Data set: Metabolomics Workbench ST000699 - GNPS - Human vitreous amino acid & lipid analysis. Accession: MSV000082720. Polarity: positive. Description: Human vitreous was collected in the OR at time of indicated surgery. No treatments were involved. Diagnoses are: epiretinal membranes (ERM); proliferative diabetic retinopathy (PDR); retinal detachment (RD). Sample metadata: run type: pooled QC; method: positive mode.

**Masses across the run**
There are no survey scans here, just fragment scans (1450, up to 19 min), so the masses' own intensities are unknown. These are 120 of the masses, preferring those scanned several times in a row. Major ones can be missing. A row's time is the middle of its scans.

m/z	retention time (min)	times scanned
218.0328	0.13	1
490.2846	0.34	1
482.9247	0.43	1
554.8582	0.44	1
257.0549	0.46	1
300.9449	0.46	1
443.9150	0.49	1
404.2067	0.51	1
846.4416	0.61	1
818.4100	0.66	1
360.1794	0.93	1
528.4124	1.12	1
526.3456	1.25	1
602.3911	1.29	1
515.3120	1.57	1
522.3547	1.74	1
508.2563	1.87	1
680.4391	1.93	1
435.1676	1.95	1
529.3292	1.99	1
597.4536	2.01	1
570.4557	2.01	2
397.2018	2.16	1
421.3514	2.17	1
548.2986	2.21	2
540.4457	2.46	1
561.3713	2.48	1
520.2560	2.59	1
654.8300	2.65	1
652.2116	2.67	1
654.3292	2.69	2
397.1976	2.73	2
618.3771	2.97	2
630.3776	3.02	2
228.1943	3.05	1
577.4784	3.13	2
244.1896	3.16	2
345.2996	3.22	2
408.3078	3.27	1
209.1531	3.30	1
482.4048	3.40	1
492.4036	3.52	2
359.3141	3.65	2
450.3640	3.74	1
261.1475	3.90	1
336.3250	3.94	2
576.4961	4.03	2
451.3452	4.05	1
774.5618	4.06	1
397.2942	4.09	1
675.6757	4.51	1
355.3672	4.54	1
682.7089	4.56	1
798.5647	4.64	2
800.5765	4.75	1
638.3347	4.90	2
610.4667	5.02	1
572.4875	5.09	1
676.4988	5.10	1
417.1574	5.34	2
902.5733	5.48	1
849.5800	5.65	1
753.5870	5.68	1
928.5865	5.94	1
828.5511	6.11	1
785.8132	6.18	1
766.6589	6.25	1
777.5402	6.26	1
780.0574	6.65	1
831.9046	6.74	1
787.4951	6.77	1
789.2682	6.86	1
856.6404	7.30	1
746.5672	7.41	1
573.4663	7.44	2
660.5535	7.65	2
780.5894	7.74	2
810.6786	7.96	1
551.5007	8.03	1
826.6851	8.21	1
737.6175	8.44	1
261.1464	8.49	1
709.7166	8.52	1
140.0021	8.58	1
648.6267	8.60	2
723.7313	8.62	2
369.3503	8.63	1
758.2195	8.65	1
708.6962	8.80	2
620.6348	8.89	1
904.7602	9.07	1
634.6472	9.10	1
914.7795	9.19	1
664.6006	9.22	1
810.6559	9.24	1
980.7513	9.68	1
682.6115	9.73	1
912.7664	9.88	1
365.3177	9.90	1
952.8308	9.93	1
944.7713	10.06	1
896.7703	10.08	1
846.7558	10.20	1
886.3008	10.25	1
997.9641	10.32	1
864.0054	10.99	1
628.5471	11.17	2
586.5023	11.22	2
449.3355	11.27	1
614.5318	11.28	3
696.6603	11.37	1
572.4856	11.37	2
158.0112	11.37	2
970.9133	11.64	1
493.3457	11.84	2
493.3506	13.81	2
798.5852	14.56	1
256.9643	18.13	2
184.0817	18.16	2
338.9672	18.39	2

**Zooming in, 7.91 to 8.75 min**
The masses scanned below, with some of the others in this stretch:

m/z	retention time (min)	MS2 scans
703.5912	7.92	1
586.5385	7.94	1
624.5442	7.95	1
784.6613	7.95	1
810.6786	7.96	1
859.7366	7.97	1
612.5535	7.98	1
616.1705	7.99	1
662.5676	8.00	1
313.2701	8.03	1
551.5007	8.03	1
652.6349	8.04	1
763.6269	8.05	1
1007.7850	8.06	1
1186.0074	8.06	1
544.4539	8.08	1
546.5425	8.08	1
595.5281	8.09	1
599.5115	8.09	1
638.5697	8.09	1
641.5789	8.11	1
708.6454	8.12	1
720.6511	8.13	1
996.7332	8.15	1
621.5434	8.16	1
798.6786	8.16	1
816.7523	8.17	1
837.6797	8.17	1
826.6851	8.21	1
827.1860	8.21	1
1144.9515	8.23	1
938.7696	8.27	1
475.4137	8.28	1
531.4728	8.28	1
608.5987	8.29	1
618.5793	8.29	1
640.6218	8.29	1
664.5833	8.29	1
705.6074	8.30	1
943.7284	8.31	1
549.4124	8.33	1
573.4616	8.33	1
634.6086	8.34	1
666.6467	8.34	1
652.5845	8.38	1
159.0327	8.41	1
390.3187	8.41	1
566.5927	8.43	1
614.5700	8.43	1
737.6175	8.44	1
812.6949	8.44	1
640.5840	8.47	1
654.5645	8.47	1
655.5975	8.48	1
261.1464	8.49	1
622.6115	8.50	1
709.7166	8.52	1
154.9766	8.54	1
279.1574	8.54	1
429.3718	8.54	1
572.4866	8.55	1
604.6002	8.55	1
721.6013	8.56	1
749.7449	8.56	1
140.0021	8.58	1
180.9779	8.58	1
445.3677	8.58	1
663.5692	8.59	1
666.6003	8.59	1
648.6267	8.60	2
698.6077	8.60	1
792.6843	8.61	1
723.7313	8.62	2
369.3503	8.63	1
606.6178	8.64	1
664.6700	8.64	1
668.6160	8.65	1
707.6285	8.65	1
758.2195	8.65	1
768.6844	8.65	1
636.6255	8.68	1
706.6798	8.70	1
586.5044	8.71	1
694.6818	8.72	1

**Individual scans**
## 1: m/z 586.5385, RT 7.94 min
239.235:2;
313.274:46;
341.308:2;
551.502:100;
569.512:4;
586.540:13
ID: [M+NH4]+ of DG 16:0_16:0, C35H68O5 (rule-based lipid annotation). Branching and the place of the chain on the backbone are not determined.
Assigned peaks: 586.540 = precursor; 569.512 = C35H69O5+ (loss of NH3); 551.502 = C35H67O4+ (loss of H2O + NH3); 313.274 = C19H37O3+

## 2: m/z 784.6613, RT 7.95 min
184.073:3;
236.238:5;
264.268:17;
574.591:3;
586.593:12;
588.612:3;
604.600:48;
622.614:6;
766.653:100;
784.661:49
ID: C46H90NO8+; most likely C46H89NO8 as [M+H]+. No structure assigned. Class: Sphingolipids.
Assigned peaks: 784.661 = precursor; 766.653 = C46H88NO7+ (loss of H2O); 622.614 = C40H80NO3+ (loss of C6H10O5); 604.600 = C40H78NO2+ (loss of C6H12O6); 586.593 = C40H76NO+ (loss of C6H14O7); 264.268 = C18H34N+; 236.238 = C16H30N+

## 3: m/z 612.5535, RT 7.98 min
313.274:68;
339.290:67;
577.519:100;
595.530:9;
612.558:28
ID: diacylglycerol; DG 16:0_18:1; C37H70O5; [M+NH4]+.
Assigned peaks: 612.558 = precursor; 595.530 = C37H71O5+ (loss of NH3); 577.519 = C37H69O4+ (loss of H2O + NH3); 339.290 = C21H39O3+; 313.274 = C19H37O3+

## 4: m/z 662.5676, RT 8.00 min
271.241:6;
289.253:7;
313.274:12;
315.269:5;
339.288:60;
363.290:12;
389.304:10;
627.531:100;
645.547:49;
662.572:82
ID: [M+NH4]+ of DG 38:4, C41H72O5 (rule-based lipid annotation).
Assigned peaks: 662.572 = precursor; 645.547 = C41H73O5+ (loss of NH3); 627.531 = C41H71O4+ (loss of H2O + NH3); 389.304 = C25H41O3+; 363.290 = C23H39O3+; 339.288 = C21H39O3+; 315.269 = C22H35O+; 313.274 = C19H37O3+; 289.253 = C20H33O+; 271.241 = C20H31+

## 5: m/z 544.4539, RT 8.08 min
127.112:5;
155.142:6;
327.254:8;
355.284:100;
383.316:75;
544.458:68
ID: C31H62NO6+; most likely C31H58O6 as [M+NH4]+. No structure assigned.
Assigned peaks: 544.458 = precursor; 383.316 = C23H43O4+ (loss of C8H19NO2); 355.284 = C21H39O4+ (loss of C10H23NO2); 327.254 = C19H35O4+; 155.142 = C10H19O+; 127.112 = C8H15O+

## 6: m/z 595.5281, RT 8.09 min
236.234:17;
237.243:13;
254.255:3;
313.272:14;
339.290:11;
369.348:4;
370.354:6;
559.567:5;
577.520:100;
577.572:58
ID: C37H71O5+; most likely C37H70O5 as [M+H]+. No structure assigned. Class: Glycerolipids.
Assigned peaks: 577.520 = C37H69O4+ (loss of H2O); 339.290 = C21H39O3+; 313.272 = C19H37O3+

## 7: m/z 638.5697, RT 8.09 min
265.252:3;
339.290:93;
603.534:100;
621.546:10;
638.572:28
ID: C39H76NO5+; most likely C39H72O5 as [M+NH4]+. No structure assigned. Class: Glycerolipids.
Assigned peaks: 638.572 = precursor; 621.546 = C39H73O5+ (loss of NH3); 603.534 = C39H71O4+ (loss of H2O + NH3); 339.290 = C21H39O3+

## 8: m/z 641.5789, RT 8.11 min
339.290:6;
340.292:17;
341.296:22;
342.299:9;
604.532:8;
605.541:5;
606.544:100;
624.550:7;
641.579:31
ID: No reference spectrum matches. Ranked ion formulas (unconfirmed): C38H77N2O5+ 0.60. The first would be C38H73NO5 as [M+NH4]+. Under C38H77N2O5+: peaks explained: 624.550 C38H74NO5+, 606.544 C38H72NO4+, 341.296 C23H37N2+, 339.290 C21H39O3+. Precursor loses H2O + NH3 to 606.544.

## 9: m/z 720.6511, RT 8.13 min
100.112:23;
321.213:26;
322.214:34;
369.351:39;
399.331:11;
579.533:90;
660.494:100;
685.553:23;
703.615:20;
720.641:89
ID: Tentative composition C45H86NO5+.
Ranked candidates for C45H85NO5 [M+H]+: CCCCCCCCC=CCCCCCCCC(=O)OCC(COCCN(CC)CC)OC(=O)CCCCCCCC=CCCCCCCCC: 49%; other: 51%
Assigned peaks: 720.641 = precursor; 579.533 = C37H71O4+ (loss of C8H15NO); 369.351 = C27H45+; 100.112 = C6H14N+

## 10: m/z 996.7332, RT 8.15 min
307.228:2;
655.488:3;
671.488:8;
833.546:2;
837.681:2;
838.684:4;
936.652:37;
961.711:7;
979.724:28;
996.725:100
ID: Probably Hex2Cer 42:1;O2, C54H103NO13, as [M+Na]+. Another ion of the same compound would help confirm this.
Assigned peaks: 996.725 = precursor; 671.488 = C34H71O12+; 307.228 = C19H31O3+

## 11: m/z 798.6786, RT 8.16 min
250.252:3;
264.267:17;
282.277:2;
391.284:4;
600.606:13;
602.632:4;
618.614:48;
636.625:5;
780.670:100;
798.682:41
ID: C47H92NO8+; most likely C47H91NO8 as [M+H]+. No structure assigned. Class: Sphingolipids.
Assigned peaks: 798.682 = precursor; 780.670 = C47H90NO7+ (loss of H2O); 636.625 = C41H82NO3+ (loss of C6H10O5); 618.614 = C41H80NO2+ (loss of C6H12O6); 600.606 = C41H78NO+ (loss of C6H14O7); 391.284 = C24H39O4+; 264.267 = C18H34N+

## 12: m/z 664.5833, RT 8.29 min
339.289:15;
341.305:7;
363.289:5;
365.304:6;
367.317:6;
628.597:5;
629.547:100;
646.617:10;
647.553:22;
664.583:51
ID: C41H78NO5+; most likely C41H74O5 as [M+NH4]+. No structure assigned. Class: Glycerolipids.
Assigned peaks: 664.583 = precursor; 629.547 = C41H73O4+ (loss of H2O + NH3); 367.317 = C23H43O3+; 365.304 = C23H41O3+; 363.289 = C23H39O3+; 341.305 = C21H41O3+; 339.289 = C21H39O3+

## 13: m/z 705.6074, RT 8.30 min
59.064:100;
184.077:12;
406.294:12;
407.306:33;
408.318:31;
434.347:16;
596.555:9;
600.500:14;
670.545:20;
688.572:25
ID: Tentative composition C43H81N2O5+. Another ion of the same compound would help confirm this.

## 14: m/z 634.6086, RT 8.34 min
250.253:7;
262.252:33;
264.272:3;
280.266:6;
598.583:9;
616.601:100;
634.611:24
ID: C41H80NO3+; most likely C41H79NO3 as [M+H]+. No structure assigned.
Assigned peaks: 634.611 = precursor; 616.601 = C41H78NO2+ (loss of H2O); 262.252 = C18H32N+; 250.253 = C17H32N+

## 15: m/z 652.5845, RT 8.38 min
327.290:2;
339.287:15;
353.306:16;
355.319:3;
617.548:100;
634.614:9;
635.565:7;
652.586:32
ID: C40H78NO5+; most likely C40H74O5 as [M+NH4]+. No structure assigned. Class: Glycerolipids.
Assigned peaks: 652.586 = precursor; 635.565 = C40H75O5+ (loss of NH3); 617.548 = C40H73O4+ (loss of H2O + NH3); 353.306 = C22H41O3+; 339.287 = C21H39O3+

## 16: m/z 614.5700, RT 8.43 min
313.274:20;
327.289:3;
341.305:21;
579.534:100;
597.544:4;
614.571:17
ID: The fragments point to diacylglycerol: DG 16:0_18:0, C37H72O5, [M+NH4]+.
Assigned peaks: 614.571 = precursor; 579.534 = C37H71O4+ (loss of H2O + NH3); 341.305 = C21H41O3+; 313.274 = C19H37O3+

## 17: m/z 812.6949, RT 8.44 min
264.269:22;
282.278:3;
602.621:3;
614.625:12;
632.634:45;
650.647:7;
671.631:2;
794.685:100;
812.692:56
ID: C48H94NO8+; most likely C48H93NO8 as [M+H]+. No structure assigned. Class: Sphingolipids.
Assigned peaks: 812.692 = precursor; 794.685 = C48H92NO7+ (loss of H2O); 650.647 = C42H84NO3+ (loss of C6H10O5); 632.634 = C42H82NO2+ (loss of C6H12O6); 614.625 = C42H80NO+ (loss of C6H14O7); 264.269 = C18H34N+

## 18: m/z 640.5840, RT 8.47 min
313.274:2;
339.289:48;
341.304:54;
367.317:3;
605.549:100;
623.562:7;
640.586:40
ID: [M+NH4]+ of DG 18:0_18:1, C39H74O5 (rule-based lipid annotation).
Assigned peaks: 640.586 = precursor; 623.562 = C39H75O5+ (loss of NH3); 605.549 = C39H73O4+ (loss of H2O + NH3); 341.304 = C21H41O3+; 339.289 = C21H39O3+

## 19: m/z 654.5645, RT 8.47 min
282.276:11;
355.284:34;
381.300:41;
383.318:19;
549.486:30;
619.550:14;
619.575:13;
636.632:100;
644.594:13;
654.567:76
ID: Lipid: TG 36:1 (C39H72O6, [M+NH4]+). Only the total of carbons and double bonds is known.
Assigned peaks: 654.567 = precursor; 549.486 = C35H65O4+ (loss of C4H11NO2); 383.318 = C23H43O4+; 381.300 = C23H41O4+; 355.284 = C21H39O4+

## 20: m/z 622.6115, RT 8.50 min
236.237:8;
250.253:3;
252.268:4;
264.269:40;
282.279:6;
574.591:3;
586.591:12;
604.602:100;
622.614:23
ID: Lipid: Cer 18:1;O2/22:0 (C40H79NO3, [M+H]+).
Assigned peaks: 622.614 = precursor; 604.602 = C40H78NO2+ (loss of H2O); 586.591 = C40H76NO+ (loss of 2 H2O); 282.279 = C18H36NO+; 264.269 = C18H34N+; 236.237 = C16H30N+

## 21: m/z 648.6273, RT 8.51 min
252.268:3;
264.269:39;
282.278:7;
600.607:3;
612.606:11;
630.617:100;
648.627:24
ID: ceramide; Cer 18:1;O2/24:1; C42H81NO3; [M+H]+.
Assigned peaks: 648.627 = precursor; 630.617 = C42H80NO2+ (loss of H2O); 612.606 = C42H78NO+ (loss of 2 H2O); 282.278 = C18H36NO+; 264.269 = C18H34N+

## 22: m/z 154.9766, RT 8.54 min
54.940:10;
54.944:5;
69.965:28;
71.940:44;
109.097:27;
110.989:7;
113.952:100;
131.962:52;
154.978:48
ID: Likely inorganic or metal-containing ion.

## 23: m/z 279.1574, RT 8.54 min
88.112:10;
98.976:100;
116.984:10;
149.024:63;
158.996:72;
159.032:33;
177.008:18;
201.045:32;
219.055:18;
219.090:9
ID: Probably not a sample metabolite as such: calcium adduct ion, CaC10H27N2O4+.

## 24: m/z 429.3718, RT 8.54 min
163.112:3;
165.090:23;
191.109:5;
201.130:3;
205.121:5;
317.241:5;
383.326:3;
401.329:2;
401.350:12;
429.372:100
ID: The ion is C29H49O2+.
Assigned peaks: 429.372 = precursor; 205.121 = C13H17O2+; 165.090 = C10H13O2+; 163.112 = C11H15O+

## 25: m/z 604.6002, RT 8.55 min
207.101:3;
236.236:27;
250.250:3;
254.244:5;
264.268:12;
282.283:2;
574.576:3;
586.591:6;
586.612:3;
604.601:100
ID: Comes out with scan 20, and together they fit one molecule, C40H79NO3, as [M+H]+ there and [M+H-H2O]+ here. So this ion is probably C40H78NO2+.
Assigned peaks: 604.601 = precursor; 586.591 = C40H76NO+ (loss of H2O); 264.268 = C18H34N+; 236.236 = C16H30N+

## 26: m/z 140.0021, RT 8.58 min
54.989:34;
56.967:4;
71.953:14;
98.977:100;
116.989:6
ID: Likely inorganic or metal-containing ion.

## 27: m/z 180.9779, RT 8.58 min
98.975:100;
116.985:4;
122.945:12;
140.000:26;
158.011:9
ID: Likely inorganic or metal-containing ion.

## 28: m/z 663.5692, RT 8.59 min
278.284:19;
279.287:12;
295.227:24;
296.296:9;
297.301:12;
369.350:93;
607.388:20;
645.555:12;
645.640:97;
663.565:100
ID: Tentative composition C45H75O3+. This scan alone may not settle the call.

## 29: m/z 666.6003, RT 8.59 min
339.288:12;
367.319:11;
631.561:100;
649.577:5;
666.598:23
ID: C41H80NO5+; most likely C41H76O5 as [M+NH4]+. No structure assigned.
Assigned peaks: 666.598 = precursor; 649.577 = C41H77O5+ (loss of NH3); 631.561 = C41H75O4+ (loss of H2O + NH3); 367.319 = C23H43O3+; 339.288 = C21H39O3+

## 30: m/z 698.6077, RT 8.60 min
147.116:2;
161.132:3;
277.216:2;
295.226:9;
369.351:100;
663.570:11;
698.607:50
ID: C45H80NO4+; most likely C45H76O4 as [M+NH4]+. No structure assigned. Class: Steroids and steroid derivatives.
Assigned peaks: 698.607 = precursor; 663.570 = C45H75O3+ (loss of H2O + NH3); 369.351 = C27H45+; 295.226 = C18H31O3+

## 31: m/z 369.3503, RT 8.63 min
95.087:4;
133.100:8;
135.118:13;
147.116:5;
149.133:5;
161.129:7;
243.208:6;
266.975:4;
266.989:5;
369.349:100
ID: The ion is C27H45+. May be an in-source fragment.

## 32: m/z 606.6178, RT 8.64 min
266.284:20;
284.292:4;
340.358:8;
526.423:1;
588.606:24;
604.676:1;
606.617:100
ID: The ion is C40H80NO2+. Class: Sphingolipids.
Assigned peaks: 606.617 = precursor; 588.606 = C40H78NO+ (loss of H2O); 340.358 = C22H46NO+; 284.292 = C18H38NO+; 266.284 = C18H36N+

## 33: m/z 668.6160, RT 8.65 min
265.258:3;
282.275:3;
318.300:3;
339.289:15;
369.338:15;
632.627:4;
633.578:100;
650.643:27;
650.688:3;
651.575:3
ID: C41H82NO5+; most likely C41H78O5 as [M+NH4]+. No structure assigned. Class: Glycerolipids.
Assigned peaks: 633.578 = C41H77O4+ (loss of H2O + NH3); 369.338 = C23H45O3+; 339.289 = C21H39O3+

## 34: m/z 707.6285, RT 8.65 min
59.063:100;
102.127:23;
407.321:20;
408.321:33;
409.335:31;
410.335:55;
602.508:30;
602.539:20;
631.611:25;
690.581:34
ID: The ion is C43H83N2O5+. Another ion of the same compound would help confirm this.
Assigned peaks: 631.611 = C41H79N2O2+ (loss of C2H4O3); 102.127 = C6H16N+

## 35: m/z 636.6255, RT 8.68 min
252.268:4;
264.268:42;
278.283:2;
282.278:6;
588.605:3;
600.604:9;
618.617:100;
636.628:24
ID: ceramide; Cer 18:1;O2/23:0; C41H81NO3; [M+H]+.
Assigned peaks: 636.628 = precursor; 618.617 = C41H80NO2+ (loss of H2O); 600.604 = C41H78NO+ (loss of 2 H2O); 282.278 = C18H36NO+; 264.268 = C18H34N+

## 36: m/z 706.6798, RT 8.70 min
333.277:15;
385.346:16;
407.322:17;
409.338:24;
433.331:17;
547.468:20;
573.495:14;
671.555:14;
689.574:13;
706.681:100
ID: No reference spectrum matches. No confident formula.

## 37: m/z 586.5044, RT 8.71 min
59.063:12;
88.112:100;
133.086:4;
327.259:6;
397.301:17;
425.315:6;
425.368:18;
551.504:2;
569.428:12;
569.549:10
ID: Tentative composition C34H68NO6+. This scan alone may not settle the call.

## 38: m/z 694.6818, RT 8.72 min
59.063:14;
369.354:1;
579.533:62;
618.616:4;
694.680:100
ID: Likely inorganic or metal-containing ion.

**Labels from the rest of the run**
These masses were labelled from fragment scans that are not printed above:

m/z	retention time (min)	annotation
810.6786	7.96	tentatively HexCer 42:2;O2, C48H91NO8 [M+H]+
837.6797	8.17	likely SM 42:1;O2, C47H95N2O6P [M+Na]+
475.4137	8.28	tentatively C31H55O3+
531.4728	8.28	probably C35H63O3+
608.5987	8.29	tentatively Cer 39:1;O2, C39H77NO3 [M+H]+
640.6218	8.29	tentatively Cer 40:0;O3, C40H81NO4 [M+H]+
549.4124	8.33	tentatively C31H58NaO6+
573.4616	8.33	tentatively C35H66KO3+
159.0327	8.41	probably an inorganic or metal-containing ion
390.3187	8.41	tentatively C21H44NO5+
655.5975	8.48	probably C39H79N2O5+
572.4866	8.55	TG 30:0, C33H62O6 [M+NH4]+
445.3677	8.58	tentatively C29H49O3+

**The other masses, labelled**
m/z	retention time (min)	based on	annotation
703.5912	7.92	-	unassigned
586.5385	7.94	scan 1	DG 16:0_16:0, C35H68O5 [M+NH4]+
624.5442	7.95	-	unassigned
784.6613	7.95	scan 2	probably C46H89NO8 [M+H]+
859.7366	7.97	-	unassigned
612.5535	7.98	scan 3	DG 16:0_18:1, C37H70O5 [M+NH4]+
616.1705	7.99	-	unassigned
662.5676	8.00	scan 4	DG 38:4, C41H72O5 [M+NH4]+
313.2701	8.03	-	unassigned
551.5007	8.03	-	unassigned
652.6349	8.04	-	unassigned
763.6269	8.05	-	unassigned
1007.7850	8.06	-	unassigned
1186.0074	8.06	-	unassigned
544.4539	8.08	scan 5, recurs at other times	probably C31H58O6 [M+NH4]+ (perhaps background, or a peak's tail)
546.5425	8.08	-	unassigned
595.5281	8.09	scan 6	probably C37H70O5 [M+H]+
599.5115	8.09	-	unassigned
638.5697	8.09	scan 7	probably C39H72O5 [M+NH4]+
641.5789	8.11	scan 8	unassigned
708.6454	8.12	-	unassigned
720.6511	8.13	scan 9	tentatively C45H86NO5+
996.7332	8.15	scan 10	likely Hex2Cer 42:1;O2, C54H103NO13 [M+Na]+
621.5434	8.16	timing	probably [M+H]+ of the molecule that gives 638.5697 (C39H72O5)
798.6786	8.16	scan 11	probably C47H91NO8 [M+H]+
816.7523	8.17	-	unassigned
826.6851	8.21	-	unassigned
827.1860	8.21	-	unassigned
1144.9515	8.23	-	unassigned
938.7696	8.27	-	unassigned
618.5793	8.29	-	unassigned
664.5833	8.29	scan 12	probably C41H74O5 [M+NH4]+
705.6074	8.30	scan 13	tentatively C43H81N2O5+
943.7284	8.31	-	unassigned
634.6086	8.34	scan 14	probably C41H79NO3 [M+H]+
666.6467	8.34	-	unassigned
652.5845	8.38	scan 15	probably C40H74O5 [M+NH4]+
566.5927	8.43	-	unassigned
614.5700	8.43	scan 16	DG 16:0_18:0, C37H72O5 [M+NH4]+
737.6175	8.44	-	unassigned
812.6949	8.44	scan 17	probably C48H93NO8 [M+H]+
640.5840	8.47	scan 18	DG 18:0_18:1, C39H74O5 [M+NH4]+
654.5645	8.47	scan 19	TG 36:1, C39H72O6 [M+NH4]+
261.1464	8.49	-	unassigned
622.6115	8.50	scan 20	Cer 18:1;O2/22:0, C40H79NO3 [M+H]+
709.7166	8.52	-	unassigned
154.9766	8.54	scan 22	probably an inorganic or metal-containing ion
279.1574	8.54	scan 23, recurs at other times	probably a calcium adduct ion (perhaps background, or a peak's tail)
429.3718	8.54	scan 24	C29H49O2+
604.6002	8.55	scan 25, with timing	probably [M+H-H2O]+ of the molecule that gives 622.6115 (Cer 18:1;O2/22:0)
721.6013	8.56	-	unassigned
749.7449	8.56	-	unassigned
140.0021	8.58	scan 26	probably an inorganic or metal-containing ion
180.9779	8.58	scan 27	probably an inorganic or metal-containing ion
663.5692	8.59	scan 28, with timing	probably [M+H-H2O]+ of the molecule that gives 698.6077 (C45H76O4)
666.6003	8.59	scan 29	probably C41H76O5 [M+NH4]+
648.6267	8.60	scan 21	Cer 18:1;O2/24:1, C42H81NO3 [M+H]+
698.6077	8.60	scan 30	probably C45H76O4 [M+NH4]+
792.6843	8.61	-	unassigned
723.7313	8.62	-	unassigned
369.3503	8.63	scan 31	probably C27H45+
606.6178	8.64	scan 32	C40H80NO2+
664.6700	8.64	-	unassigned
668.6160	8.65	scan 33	probably C41H78O5 [M+NH4]+
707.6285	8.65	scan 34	probably C43H83N2O5+
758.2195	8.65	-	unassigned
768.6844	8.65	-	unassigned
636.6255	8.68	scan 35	Cer 18:1;O2/23:0, C41H81NO3 [M+H]+
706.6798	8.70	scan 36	unassigned
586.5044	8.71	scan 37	tentatively C34H68NO6+
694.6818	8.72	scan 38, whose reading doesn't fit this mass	unassigned

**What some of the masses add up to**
- At 8.09 min, 2 masses probably come from one molecule, C39H72O5: 638.5697 [M+NH4]+ and 621.5434 [M+H]+.
- At 8.50 min, 2 masses probably come from one molecule, Cer 18:1;O2/22:0 (C40H79NO3): 622.6115 [M+H]+ and 604.6002 [M+H-H2O]+.
- At 8.60 min, 2 masses probably come from one molecule, C45H76O4: 698.6077 [M+NH4]+ and 663.5692 [M+H-H2O]+.